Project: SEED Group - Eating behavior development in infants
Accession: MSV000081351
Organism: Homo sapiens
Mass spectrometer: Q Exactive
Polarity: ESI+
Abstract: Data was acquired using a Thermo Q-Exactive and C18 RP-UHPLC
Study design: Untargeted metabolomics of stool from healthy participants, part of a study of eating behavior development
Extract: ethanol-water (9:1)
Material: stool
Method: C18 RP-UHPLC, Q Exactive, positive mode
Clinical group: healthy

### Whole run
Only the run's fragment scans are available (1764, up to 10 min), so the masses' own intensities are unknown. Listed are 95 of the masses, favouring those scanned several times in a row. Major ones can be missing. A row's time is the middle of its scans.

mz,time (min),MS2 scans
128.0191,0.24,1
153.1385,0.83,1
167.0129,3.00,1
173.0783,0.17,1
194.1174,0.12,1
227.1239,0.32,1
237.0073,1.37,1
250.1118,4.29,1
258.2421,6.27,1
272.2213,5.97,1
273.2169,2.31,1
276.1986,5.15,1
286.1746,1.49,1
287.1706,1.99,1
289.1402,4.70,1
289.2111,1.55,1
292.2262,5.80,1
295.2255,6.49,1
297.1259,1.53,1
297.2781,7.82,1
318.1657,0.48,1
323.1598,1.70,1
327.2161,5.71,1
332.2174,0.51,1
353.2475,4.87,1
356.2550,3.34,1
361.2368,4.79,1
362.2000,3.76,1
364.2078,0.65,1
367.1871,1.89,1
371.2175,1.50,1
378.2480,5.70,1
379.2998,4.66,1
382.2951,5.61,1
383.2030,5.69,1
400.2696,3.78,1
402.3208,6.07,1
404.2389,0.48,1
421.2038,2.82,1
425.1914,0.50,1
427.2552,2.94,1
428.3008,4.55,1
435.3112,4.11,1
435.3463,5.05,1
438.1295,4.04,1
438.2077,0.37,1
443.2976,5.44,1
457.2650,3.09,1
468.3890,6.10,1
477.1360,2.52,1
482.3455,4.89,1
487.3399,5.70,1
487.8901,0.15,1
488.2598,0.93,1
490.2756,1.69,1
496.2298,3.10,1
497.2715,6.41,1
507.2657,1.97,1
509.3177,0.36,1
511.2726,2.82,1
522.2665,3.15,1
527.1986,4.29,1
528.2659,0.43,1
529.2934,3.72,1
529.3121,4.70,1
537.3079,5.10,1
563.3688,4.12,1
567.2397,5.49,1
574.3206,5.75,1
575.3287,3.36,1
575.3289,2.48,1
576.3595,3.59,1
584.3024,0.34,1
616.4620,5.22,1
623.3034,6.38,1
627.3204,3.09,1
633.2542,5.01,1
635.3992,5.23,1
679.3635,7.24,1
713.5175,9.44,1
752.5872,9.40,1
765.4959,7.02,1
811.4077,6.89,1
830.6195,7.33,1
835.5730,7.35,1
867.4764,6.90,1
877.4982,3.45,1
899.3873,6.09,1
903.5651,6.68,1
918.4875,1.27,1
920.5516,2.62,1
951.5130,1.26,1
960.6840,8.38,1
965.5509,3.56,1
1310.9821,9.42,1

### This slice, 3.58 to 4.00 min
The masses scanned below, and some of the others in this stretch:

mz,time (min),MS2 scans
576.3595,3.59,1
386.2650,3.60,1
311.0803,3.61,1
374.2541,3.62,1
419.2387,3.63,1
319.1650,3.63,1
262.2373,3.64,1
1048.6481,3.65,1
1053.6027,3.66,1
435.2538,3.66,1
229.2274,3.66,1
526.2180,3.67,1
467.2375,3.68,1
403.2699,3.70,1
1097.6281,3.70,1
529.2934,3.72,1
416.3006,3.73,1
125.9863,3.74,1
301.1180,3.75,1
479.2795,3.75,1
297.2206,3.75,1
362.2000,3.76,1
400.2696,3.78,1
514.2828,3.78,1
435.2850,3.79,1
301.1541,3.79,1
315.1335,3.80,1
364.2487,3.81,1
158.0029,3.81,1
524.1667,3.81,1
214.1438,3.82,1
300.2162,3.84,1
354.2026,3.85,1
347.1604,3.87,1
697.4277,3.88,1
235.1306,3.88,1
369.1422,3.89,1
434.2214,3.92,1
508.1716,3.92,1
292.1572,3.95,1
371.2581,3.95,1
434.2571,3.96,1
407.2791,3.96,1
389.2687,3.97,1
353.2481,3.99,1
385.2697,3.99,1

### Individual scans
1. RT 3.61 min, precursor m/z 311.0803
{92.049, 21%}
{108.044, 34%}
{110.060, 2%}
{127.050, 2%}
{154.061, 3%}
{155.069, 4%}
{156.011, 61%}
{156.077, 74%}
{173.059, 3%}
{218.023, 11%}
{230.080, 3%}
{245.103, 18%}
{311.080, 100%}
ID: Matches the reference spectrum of Sulfadimethoxine. Formula C12H14N4O4S, ion [M+H]+, structure COc1cc(NS(=O)(=O)c2ccc(N)cc2)nc(OC)n1. Alternative with the same formula: Sulfadoxine (COc1ncnc(NS(=O)(=O)c2ccc(N)cc2)c1OC).
Annotated peaks:
92.049 = C6H6N+
108.044 = C6H6NO+
110.060 = C6H8NO+
127.050 = C5H7N2O2+
154.061 = C6H8N3O2+
156.011 = C6H6NO2S+
156.077 = C6H10N3O2+
218.023 = C6H8N3O4S+ loss of C6H7N
245.103 = C12H13N4O2+ loss of H2O2S
311.080 = precursor

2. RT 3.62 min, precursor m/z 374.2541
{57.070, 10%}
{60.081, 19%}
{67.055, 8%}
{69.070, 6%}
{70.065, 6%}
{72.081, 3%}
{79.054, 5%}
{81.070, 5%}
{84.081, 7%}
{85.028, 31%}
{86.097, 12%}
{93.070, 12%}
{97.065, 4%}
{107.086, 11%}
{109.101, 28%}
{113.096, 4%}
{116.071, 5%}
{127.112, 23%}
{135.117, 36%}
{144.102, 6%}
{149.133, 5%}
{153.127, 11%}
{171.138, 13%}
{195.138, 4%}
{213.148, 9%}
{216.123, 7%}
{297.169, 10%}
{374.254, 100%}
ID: Fragments are those of a acylcarnitine. Mass fits CAR 12:1;O2, C19H35NO6, as [M+H]+.
Annotated peaks:
57.070 = C4H9+
60.081 = C3H10N+
67.055 = C5H7+
69.070 = C5H9+
70.065 = C4H8N+
72.081 = C4H10N+
79.054 = C6H7+
81.070 = C6H9+
84.081 = C5H10N+
85.028 = C4H5O2+
86.097 = C5H12N+
93.070 = C7H9+
97.065 = C6H9O+
107.086 = C8H11+
109.101 = C8H13+
113.096 = C7H13O+
116.071 = C5H10NO2+
127.112 = C8H15O+
135.117 = C10H15+
144.102 = C7H14NO2+
149.133 = C11H17+
153.127 = C10H17O+
171.138 = C10H19O2+
195.138 = C12H19O2+
213.148 = C12H21O3+
216.123 = C10H18NO4+
297.169 = C16H25O5+
374.254 = precursor

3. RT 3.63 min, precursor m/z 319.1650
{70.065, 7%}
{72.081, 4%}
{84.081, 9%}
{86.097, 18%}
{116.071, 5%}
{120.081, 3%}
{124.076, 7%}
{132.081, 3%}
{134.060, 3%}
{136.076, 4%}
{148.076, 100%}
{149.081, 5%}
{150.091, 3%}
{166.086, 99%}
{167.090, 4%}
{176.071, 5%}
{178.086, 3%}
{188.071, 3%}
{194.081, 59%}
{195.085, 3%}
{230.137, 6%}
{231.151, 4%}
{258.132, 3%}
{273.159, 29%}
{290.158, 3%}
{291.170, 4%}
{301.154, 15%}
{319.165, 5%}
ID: Likely formula C17H22N2O4 ([M+H]+, ion C17H23N2O4+). Confidence 0.94.
Annotated peaks:
70.065 = C4H8N+
72.081 = C4H10N+
84.081 = C5H10N+
86.097 = C5H12N+
116.071 = C5H10NO2+
124.076 = C7H10NO+
136.076 = C8H10NO+
148.076 = C9H10NO+
166.086 = C9H12NO2+
176.071 = C10H10NO2+
194.081 = C10H12NO3+
273.159 = C16H21N2O2+ loss of CH2O2
301.154 = C17H21N2O3+ loss of H2O
319.165 = precursor

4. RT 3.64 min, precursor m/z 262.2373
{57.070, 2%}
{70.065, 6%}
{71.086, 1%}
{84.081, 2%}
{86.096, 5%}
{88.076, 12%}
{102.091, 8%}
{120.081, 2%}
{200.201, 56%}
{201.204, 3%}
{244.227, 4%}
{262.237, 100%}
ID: Ion formula C14H32NO3+; adduct and structure open. Confidence 1.00.
Annotated peaks:
70.065 = C4H8N+
86.096 = C5H12N+
88.076 = C4H10NO+
102.091 = C5H12NO+
200.201 = C12H26NO+ loss of C2H6O2
244.227 = C14H30NO2+ loss of H2O
262.237 = precursor

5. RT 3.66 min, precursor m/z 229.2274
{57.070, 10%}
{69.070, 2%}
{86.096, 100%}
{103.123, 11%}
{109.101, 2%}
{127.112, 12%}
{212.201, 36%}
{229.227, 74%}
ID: Level 2: C13H28N2O | [M+H]+ | CCCCCCCC(=O)NCCCCCN.
Annotated peaks:
57.070 = C4H9+
69.070 = C5H9+
86.096 = C5H12N+
103.123 = C5H15N2+
109.101 = C8H13+
127.112 = C8H15O+
212.201 = C13H26NO+ loss of NH3
229.227 = precursor

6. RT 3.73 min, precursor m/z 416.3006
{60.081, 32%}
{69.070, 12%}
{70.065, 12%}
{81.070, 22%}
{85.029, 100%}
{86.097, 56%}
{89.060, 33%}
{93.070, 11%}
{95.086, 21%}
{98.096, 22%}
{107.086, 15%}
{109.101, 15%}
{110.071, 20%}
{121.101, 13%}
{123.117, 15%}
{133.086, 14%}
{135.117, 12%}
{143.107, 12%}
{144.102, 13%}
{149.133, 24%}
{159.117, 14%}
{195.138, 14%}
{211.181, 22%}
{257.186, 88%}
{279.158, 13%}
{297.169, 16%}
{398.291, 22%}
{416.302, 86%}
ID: CAR 15:1;O2, C22H41NO6, [M+H]+; acylcarnitine by its class-specific fragments.
Annotated peaks:
60.081 = C3H10N+
69.070 = C5H9+
70.065 = C4H8N+
81.070 = C6H9+
85.029 = C4H5O2+
86.097 = C5H12N+
93.070 = C7H9+
95.086 = C7H11+
98.096 = C6H12N+
107.086 = C8H11+
109.101 = C8H13+
121.101 = C9H13+
123.117 = C9H15+
135.117 = C10H15+
143.107 = C8H15O2+
144.102 = C7H14NO2+
149.133 = C11H17+
159.117 = C12H15+
195.138 = C12H19O2+
398.291 = C22H40NO5+ loss of H2O
416.302 = precursor

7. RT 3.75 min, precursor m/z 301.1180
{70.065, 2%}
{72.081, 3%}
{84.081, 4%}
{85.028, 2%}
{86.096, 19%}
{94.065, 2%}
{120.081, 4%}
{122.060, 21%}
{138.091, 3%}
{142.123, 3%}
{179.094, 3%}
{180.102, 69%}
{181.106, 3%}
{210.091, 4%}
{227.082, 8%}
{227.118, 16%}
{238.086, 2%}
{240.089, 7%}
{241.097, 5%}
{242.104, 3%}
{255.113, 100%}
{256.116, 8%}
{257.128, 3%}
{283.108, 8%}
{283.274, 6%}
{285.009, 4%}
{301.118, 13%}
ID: Likely formula C16H16N2O4 ([M+H]+, ion C16H17N2O4+). Confidence 0.86.
Annotated peaks:
122.060 = C7H8NO+
180.102 = C10H14NO2+
210.091 = C14H12NO+ loss of C2H5NO3
227.082 = C13H11N2O2+ loss of C3H6O2
227.118 = C14H15N2O+ loss of C2H2O3
241.097 = C14H13N2O2+ loss of C2H4O2
255.113 = C15H15N2O2+ loss of CH2O2
283.108 = C16H15N2O3+ loss of H2O
301.118 = precursor

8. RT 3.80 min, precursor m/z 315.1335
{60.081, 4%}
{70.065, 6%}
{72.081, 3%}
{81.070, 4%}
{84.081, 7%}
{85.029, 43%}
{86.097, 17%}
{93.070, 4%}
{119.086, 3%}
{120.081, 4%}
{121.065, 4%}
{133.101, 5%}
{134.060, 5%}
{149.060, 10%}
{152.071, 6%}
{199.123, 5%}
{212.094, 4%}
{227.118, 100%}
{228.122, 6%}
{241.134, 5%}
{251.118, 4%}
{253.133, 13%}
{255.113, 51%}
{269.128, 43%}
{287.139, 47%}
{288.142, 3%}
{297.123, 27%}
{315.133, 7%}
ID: Likely formula C17H18N2O4 ([M+H]+, ion C17H19N2O4+). Confidence 0.78.
Annotated peaks:
60.081 = C3H10N+
70.065 = C4H8N+
84.081 = C5H10N+
85.029 = C4H5O2+
86.097 = C5H12N+
133.101 = C10H13+
134.060 = C8H8NO+
149.060 = C9H9O2+
152.071 = C8H10NO2+
199.123 = C13H15N2+
227.118 = C14H15N2O+ loss of C3H4O3
241.134 = C15H17N2O+ loss of C2H2O3
253.133 = C16H17N2O+ loss of CH2O3
255.113 = C15H15N2O2+ loss of C2H4O2
269.128 = C16H17N2O2+ loss of CH2O2
287.139 = C16H19N2O3+ loss of CO
297.123 = C17H17N2O3+ loss of H2O
315.133 = precursor
Chance of each structure for C17H18N2O4 [M+H]+:
C=CC1=C(C)C(=O)NC1=Cc1[nH]c(C=O)c(CCC(=O)O)c1C, p=0.17
C=CC1=C(C)C(=Cc2[nH]c(C=O)c(CCC(=O)O)c2C)NC1=O, p=0.06
none of these, p=0.77

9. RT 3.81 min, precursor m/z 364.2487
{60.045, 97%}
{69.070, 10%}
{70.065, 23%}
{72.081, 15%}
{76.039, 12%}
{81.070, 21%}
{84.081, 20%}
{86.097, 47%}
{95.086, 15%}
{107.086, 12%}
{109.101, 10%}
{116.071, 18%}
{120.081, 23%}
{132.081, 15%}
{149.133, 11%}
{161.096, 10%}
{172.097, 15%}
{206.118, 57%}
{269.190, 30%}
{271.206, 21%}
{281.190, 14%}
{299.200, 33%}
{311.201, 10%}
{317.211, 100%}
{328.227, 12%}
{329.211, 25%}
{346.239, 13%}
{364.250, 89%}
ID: Ion formula C21H34NO4+; adduct and structure open. Confidence 0.96.
Annotated peaks:
60.045 = C2H6NO+
69.070 = C5H9+
70.065 = C4H8N+
72.081 = C4H10N+
76.039 = C2H6NO2+
81.070 = C6H9+
84.081 = C5H10N+
86.097 = C5H12N+
95.086 = C7H11+
107.086 = C8H11+
109.101 = C8H13+
116.071 = C5H10NO2+
120.081 = C8H10N+
132.081 = C9H10N+
149.133 = C11H17+
161.096 = C11H13O+
172.097 = C8H14NO3+
206.118 = C12H16NO2+
269.190 = C19H25O+
271.206 = C19H27O+ loss of C2H7NO3
281.190 = C20H25O+
299.200 = C20H27O2+
311.201 = C21H27O2+ loss of 2 H2O + NH3
317.211 = C20H29O3+ loss of CH5NO
328.227 = C21H30NO2+ loss of 2 H2O
329.211 = C21H29O3+ loss of H2O + NH3
346.239 = C21H32NO3+ loss of H2O
364.250 = precursor

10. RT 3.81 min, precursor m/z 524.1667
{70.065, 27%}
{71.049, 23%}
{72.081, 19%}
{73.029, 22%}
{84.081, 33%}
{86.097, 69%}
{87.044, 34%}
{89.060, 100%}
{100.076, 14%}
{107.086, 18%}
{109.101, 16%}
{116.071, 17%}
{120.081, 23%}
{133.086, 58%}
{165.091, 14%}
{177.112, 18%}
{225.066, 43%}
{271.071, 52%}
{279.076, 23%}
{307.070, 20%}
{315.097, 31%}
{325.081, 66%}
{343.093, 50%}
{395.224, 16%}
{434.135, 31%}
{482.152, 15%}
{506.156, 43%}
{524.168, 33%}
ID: Mass differences fit H2O to 506.156. By mass alone: 133.086 C6H13O3+, 120.081 C8H10N+, 116.071 C5H10NO2+, 109.101 C8H13+, 107.086 C8H11+, 89.060 C4H9O2+, 87.044 C4H7O2+, 86.097 C5H12N+, 84.081 C5H10N+, 73.029 C3H5O2+, 72.081 C4H10N+, 71.049 C4H7O+, 70.065 C4H8N+. Possible markers: 133.086 (polyethylene glycol unit), 120.081 (phenylalanine immonium), 89.060 (polyethylene glycol unit). Formula candidates: C26H26N3O9+ 0.09.

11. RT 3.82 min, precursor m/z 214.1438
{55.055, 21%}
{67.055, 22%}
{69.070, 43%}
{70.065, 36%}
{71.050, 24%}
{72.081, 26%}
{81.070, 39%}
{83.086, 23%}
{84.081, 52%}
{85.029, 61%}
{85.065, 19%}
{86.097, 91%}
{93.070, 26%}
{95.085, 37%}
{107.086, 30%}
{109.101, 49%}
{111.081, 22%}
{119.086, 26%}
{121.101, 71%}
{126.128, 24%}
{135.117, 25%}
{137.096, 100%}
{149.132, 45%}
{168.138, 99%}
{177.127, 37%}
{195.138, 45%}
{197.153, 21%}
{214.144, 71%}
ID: Likely formula C11H19NO3 ([M+H]+, ion C11H20NO3+). Confidence 0.90. Class: Carboxylic acids and derivatives.
Annotated peaks:
55.055 = C4H7+
67.055 = C5H7+
69.070 = C5H9+
70.065 = C4H8N+
71.050 = C4H7O+
72.081 = C4H10N+
81.070 = C6H9+
83.086 = C6H11+
84.081 = C5H10N+
85.029 = C4H5O2+
85.065 = C5H9O+
86.097 = C5H12N+
93.070 = C7H9+
95.085 = C7H11+
107.086 = C8H11+
109.101 = C8H13+
111.081 = C7H11O+
119.086 = C9H11+
121.101 = C9H13+ loss of C2H7NO3
126.128 = C8H16N+ loss of C3H4O3
135.117 = C10H15+ loss of CH5NO3
137.096 = C9H13O+ loss of C2H7NO2
168.138 = C10H18NO+ loss of CH2O2
214.144 = precursor

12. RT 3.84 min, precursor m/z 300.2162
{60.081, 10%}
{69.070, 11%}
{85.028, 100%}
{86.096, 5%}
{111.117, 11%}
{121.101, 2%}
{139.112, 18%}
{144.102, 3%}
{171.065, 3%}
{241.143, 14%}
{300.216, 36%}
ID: [M+H]+ of CAR 9:1, C16H29NO4 (rule-based lipid annotation).
Annotated peaks:
60.081 = C3H10N+
69.070 = C5H9+
85.028 = C4H5O2+
86.096 = C5H12N+
111.117 = C8H15+
139.112 = C9H15O+
241.143 = C13H21O4+ loss of C3H9N
300.216 = precursor

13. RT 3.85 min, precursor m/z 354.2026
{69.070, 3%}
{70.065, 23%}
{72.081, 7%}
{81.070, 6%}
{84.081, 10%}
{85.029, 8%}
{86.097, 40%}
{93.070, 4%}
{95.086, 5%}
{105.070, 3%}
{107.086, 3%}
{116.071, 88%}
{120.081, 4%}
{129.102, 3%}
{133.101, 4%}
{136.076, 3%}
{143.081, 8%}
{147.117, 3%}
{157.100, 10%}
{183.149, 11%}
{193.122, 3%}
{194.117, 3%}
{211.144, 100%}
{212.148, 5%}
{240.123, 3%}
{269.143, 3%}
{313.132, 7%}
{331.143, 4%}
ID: Likely formula C17H27N3O5 ([M+H]+, ion C17H28N3O5+). Confidence 0.71.
Annotated peaks:
70.065 = C4H8N+
72.081 = C4H10N+
81.070 = C6H9+
84.081 = C5H10N+
85.029 = C4H5O2+
86.097 = C5H12N+
95.086 = C7H11+
116.071 = C5H10NO2+
120.081 = C8H10N+
143.081 = C6H11N2O2+
183.149 = C10H19N2O+
211.144 = C11H19N2O2+

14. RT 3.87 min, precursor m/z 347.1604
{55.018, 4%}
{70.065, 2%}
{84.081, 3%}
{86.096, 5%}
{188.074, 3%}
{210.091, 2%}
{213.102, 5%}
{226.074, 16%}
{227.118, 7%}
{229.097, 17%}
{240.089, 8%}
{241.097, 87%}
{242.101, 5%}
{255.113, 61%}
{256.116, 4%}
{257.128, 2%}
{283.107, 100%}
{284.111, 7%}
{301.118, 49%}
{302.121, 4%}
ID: Likely formula C18H22N2O5 ([M+H]+, ion C18H23N2O5+). Confidence 0.96.
Annotated peaks:
86.096 = C5H12N+
213.102 = C13H13N2O+
226.074 = C13H10N2O2+•
227.118 = C14H15N2O+
229.097 = C13H13N2O2+
241.097 = C14H13N2O2+
255.113 = C15H15N2O2+ loss of C3H8O3
283.107 = C16H15N2O3+
301.118 = C16H17N2O4+ loss of C2H6O

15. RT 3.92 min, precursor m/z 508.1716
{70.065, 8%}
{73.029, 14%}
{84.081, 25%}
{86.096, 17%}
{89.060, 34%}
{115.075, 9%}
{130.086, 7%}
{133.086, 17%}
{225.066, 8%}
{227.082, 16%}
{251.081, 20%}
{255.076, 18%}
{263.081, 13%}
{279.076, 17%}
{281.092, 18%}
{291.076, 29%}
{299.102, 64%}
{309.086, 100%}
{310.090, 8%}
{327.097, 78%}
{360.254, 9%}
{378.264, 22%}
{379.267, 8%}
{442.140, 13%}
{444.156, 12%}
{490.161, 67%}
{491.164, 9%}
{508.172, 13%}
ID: Likely formula C26H25N3O8 ([M+H]+, ion C26H26N3O8+). Confidence 0.94.
Annotated peaks:
70.065 = C4H8N+
73.029 = C3H5O2+
84.081 = C5H10N+
86.096 = C5H12N+
89.060 = C4H9O2+
115.075 = C6H11O2+
130.086 = C6H12NO2+
133.086 = C6H13O3+
225.066 = C13H9N2O2+
227.082 = C13H11N2O2+
251.081 = C15H11N2O2+
255.076 = C14H11N2O3+
263.081 = C16H11N2O2+
279.076 = C16H11N2O3+
281.092 = C16H13N2O3+
291.076 = C17H11N2O3+
299.102 = C16H15N2O4+
309.086 = C17H13N2O4+
327.097 = C17H15N2O5+
442.140 = C25H20N3O5+
444.156 = C25H22N3O5+ loss of CH2O2 + H2O
490.161 = C26H24N3O7+ loss of H2O
508.172 = precursor

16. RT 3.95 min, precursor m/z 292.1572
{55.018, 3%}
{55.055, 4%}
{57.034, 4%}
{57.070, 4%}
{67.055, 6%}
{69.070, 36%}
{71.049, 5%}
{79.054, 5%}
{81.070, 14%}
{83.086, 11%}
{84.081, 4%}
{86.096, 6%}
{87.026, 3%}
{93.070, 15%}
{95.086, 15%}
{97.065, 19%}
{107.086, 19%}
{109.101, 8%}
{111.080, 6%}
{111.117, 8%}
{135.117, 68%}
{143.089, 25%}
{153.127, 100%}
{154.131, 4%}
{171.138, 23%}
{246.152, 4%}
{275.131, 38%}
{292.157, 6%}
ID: Ion formula C13H26NO4S+; adduct and structure open. Confidence 0.99.
Annotated peaks:
57.070 = C4H9+
67.055 = C5H7+
69.070 = C5H9+
71.049 = C4H7O+
79.054 = C6H7+
81.070 = C6H9+
83.086 = C6H11+
84.081 = C5H10N+
86.096 = C5H12N+
93.070 = C7H9+
95.086 = C7H11+
97.065 = C6H9O+
107.086 = C8H11+
109.101 = C8H13+
111.080 = C7H11O+
111.117 = C8H15+
135.117 = C10H15+
143.089 = C8H15S+
153.127 = C10H17O+
171.138 = C10H19O2+
246.152 = C12H24NO2S+ loss of CH2O2
275.131 = C13H23O4S+ loss of NH3
292.157 = precursor

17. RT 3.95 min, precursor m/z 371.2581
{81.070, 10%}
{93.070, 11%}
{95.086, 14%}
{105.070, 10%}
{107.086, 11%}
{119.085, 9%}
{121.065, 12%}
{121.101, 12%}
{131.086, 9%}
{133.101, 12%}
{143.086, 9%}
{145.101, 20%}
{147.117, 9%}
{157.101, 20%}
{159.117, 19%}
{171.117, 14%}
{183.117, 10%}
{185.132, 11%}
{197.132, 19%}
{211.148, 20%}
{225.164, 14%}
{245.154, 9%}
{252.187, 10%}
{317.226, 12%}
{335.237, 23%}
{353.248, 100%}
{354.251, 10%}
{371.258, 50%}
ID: Ion formula C24H35O3+; adduct and structure open. Confidence 1.00.
Annotated peaks:
81.070 = C6H9+
93.070 = C7H9+
95.086 = C7H11+
105.070 = C8H9+
107.086 = C8H11+
119.085 = C9H11+
121.065 = C8H9O+
121.101 = C9H13+
131.086 = C10H11+
133.101 = C10H13+
143.086 = C11H11+
145.101 = C11H13+
147.117 = C11H15+
157.101 = C12H13+
159.117 = C12H15+
171.117 = C13H15+
183.117 = C14H15+
185.132 = C14H17+
197.132 = C15H17+
211.148 = C16H19+
225.164 = C17H21+
245.154 = C16H21O2+
317.226 = C24H29+ loss of 3 H2O
335.237 = C24H31O+ loss of 2 H2O
353.248 = C24H33O2+ loss of H2O
371.258 = precursor

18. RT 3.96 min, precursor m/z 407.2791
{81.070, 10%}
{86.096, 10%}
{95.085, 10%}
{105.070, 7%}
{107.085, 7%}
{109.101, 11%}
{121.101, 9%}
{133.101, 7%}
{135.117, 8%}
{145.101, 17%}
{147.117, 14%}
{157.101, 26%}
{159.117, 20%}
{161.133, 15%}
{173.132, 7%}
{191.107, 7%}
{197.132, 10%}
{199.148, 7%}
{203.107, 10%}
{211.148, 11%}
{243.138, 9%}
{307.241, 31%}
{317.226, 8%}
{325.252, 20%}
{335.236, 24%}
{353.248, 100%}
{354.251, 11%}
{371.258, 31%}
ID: Putatively 3-alpha-7-beta-12-keto (C24H38O5, [M+H]+): CC(CCC(=O)O)C1CCC2C3C(O)CC4CC(O)CCC4(C)C3CC(=O)C12C.
Annotated peaks:
81.070 = C6H9+
95.085 = C7H11+
105.070 = C8H9+
107.085 = C8H11+
109.101 = C8H13+
121.101 = C9H13+
133.101 = C10H13+
135.117 = C10H15+
145.101 = C11H13+
147.117 = C11H15+
157.101 = C12H13+
159.117 = C12H15+
161.133 = C12H17+
173.132 = C13H17+
191.107 = C12H15O2+
197.132 = C15H17+
199.148 = C15H19+
211.148 = C16H19+
307.241 = C23H31+
317.226 = C24H29+
325.252 = C23H33O+
335.236 = C24H31O+
353.248 = C24H33O2+ loss of 3 H2O
371.258 = C24H35O3+ loss of 2 H2O

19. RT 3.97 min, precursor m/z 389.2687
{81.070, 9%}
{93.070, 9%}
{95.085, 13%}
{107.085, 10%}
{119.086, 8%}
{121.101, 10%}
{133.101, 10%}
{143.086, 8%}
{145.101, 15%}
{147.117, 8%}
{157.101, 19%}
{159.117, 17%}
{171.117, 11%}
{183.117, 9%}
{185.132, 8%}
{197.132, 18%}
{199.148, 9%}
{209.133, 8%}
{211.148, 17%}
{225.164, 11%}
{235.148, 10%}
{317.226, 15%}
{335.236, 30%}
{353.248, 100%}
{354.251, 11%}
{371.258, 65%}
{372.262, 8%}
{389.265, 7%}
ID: Elutes with scan 18, and together they fit one molecule, C24H38O5, as [M+H]+ there and [M+H-H2O]+ here. From this scan alone: Level 2: 3alpha,6beta,7beta,12alpha-Tetrahydroxy-5beta-cholan-24-oic Acid | C24H40O6 | [M+H-2H2O]+ | OC1CCC2(C)C(C1)C(O)C(O)C1C2CC(O)C2(C)C(C(C)CCC(=O)O)CCC12 The spectrum does not separate it from 1beta-Hydroxycholic acid (CC(CCC(=O)O)C1CCC2C3C(O)CC4CC(O)CC(O)C4(C)C3CC(O)C12C).
Annotated peaks:
95.085 = C7H11+
107.085 = C8H11+
119.086 = C9H11+
133.101 = C10H13+
143.086 = C11H11+
145.101 = C11H13+
147.117 = C11H15+
157.101 = C12H13+
159.117 = C12H15+
171.117 = C13H15+
183.117 = C14H15+
185.132 = C14H17+
197.132 = C15H17+
199.148 = C15H19+
209.133 = C16H17+
211.148 = C16H19+
225.164 = C17H21+
317.226 = C24H29+
335.236 = C24H31O+ loss of 3 H2O
353.248 = C24H33O2+ loss of 2 H2O
371.258 = C24H35O3+ loss of H2O
389.265 = precursor

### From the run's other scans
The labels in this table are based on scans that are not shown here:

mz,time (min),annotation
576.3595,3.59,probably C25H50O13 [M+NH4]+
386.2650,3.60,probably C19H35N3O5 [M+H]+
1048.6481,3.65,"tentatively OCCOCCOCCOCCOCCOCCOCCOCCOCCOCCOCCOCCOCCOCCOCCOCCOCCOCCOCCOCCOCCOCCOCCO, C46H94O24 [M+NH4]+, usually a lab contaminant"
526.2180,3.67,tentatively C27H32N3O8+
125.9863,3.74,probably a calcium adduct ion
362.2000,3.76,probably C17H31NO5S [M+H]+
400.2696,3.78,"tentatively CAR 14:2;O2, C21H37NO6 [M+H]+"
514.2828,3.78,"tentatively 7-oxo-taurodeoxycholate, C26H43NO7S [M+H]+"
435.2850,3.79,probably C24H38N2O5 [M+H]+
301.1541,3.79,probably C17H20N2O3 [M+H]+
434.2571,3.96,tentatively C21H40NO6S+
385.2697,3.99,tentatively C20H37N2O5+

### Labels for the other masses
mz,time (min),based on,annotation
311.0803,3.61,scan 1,"putatively Sulfadimethoxine or an isomer, C12H14N4O4S [M+H]+, often an added standard"
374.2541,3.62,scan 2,"CAR 12:1;O2, C19H35NO6 [M+H]+"
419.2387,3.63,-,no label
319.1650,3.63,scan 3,probably C17H22N2O4 [M+H]+
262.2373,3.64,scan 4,C14H32NO3+
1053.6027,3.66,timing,"probably [M+Na]+ of the molecule that gives 1048.6481 (C46H94O24), usually a lab contaminant"
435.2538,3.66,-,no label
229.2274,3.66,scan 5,"putatively CCCCCCCC(=O)NCCCCCN, C13H28N2O [M+H]+"
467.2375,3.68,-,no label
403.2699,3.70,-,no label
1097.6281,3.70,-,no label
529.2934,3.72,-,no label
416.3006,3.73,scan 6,"CAR 15:1;O2, C22H41NO6 [M+H]+"
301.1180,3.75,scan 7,probably C16H16N2O4 [M+H]+
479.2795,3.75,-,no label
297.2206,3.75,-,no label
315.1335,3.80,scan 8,probably C17H18N2O4 [M+H]+
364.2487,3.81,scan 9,C21H34NO4+
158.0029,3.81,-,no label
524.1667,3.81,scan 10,no label
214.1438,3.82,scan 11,probably C11H19NO3 [M+H]+
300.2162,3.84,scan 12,"CAR 9:1, C16H29NO4 [M+H]+"
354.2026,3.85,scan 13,probably C17H27N3O5 [M+H]+
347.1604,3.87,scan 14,probably C18H22N2O5 [M+H]+
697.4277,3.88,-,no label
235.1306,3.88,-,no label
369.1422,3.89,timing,probably [M+Na]+ of the molecule that gives 347.1604 (C18H22N2O5)
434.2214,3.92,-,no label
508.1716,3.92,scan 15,probably C26H25N3O8 [M+H]+
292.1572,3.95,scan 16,C13H26NO4S+
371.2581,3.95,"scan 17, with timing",probably [M+H-2H2O]+ of the molecule that gives 407.2791 (putatively 3-alpha-7-beta-12-keto)
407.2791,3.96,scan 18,"putatively 3-alpha-7-beta-12-keto, C24H38O5 [M+H]+"
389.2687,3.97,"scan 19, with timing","putatively 3alpha,6beta,7beta,12alpha-Tetrahydroxy-5beta-cholan-24-oic Acid or an isomer, C24H40O6 [M+H-2H2O]+, though it may just be [M+H-H2O]+ of the molecule that gives 407.2791 (putatively 3-alpha-7-beta-12-keto)"
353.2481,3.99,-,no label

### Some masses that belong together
- At 3.65 min, 2 masses probably come from one molecule, tentatively OCCOCCOCCOCCOCCOCCOCCOCCOCCOCCOCCOCCOCCOCCOCCOCCOCCOCCOCCOCCOCCOCCOCCO (C46H94O24), usually a lab contaminant: 1048.6481 [M+NH4]+ and 1053.6027 [M+Na]+.
- At 3.87 min, 2 masses probably come from one molecule, C18H22N2O5: 347.1604 [M+H]+ and 369.1422 [M+Na]+.
- At 3.96 min, 2 masses probably come from one molecule, putatively 3-alpha-7-beta-12-keto (C24H38O5): 407.2791 [M+H]+ and 371.2581 [M+H-2H2O]+.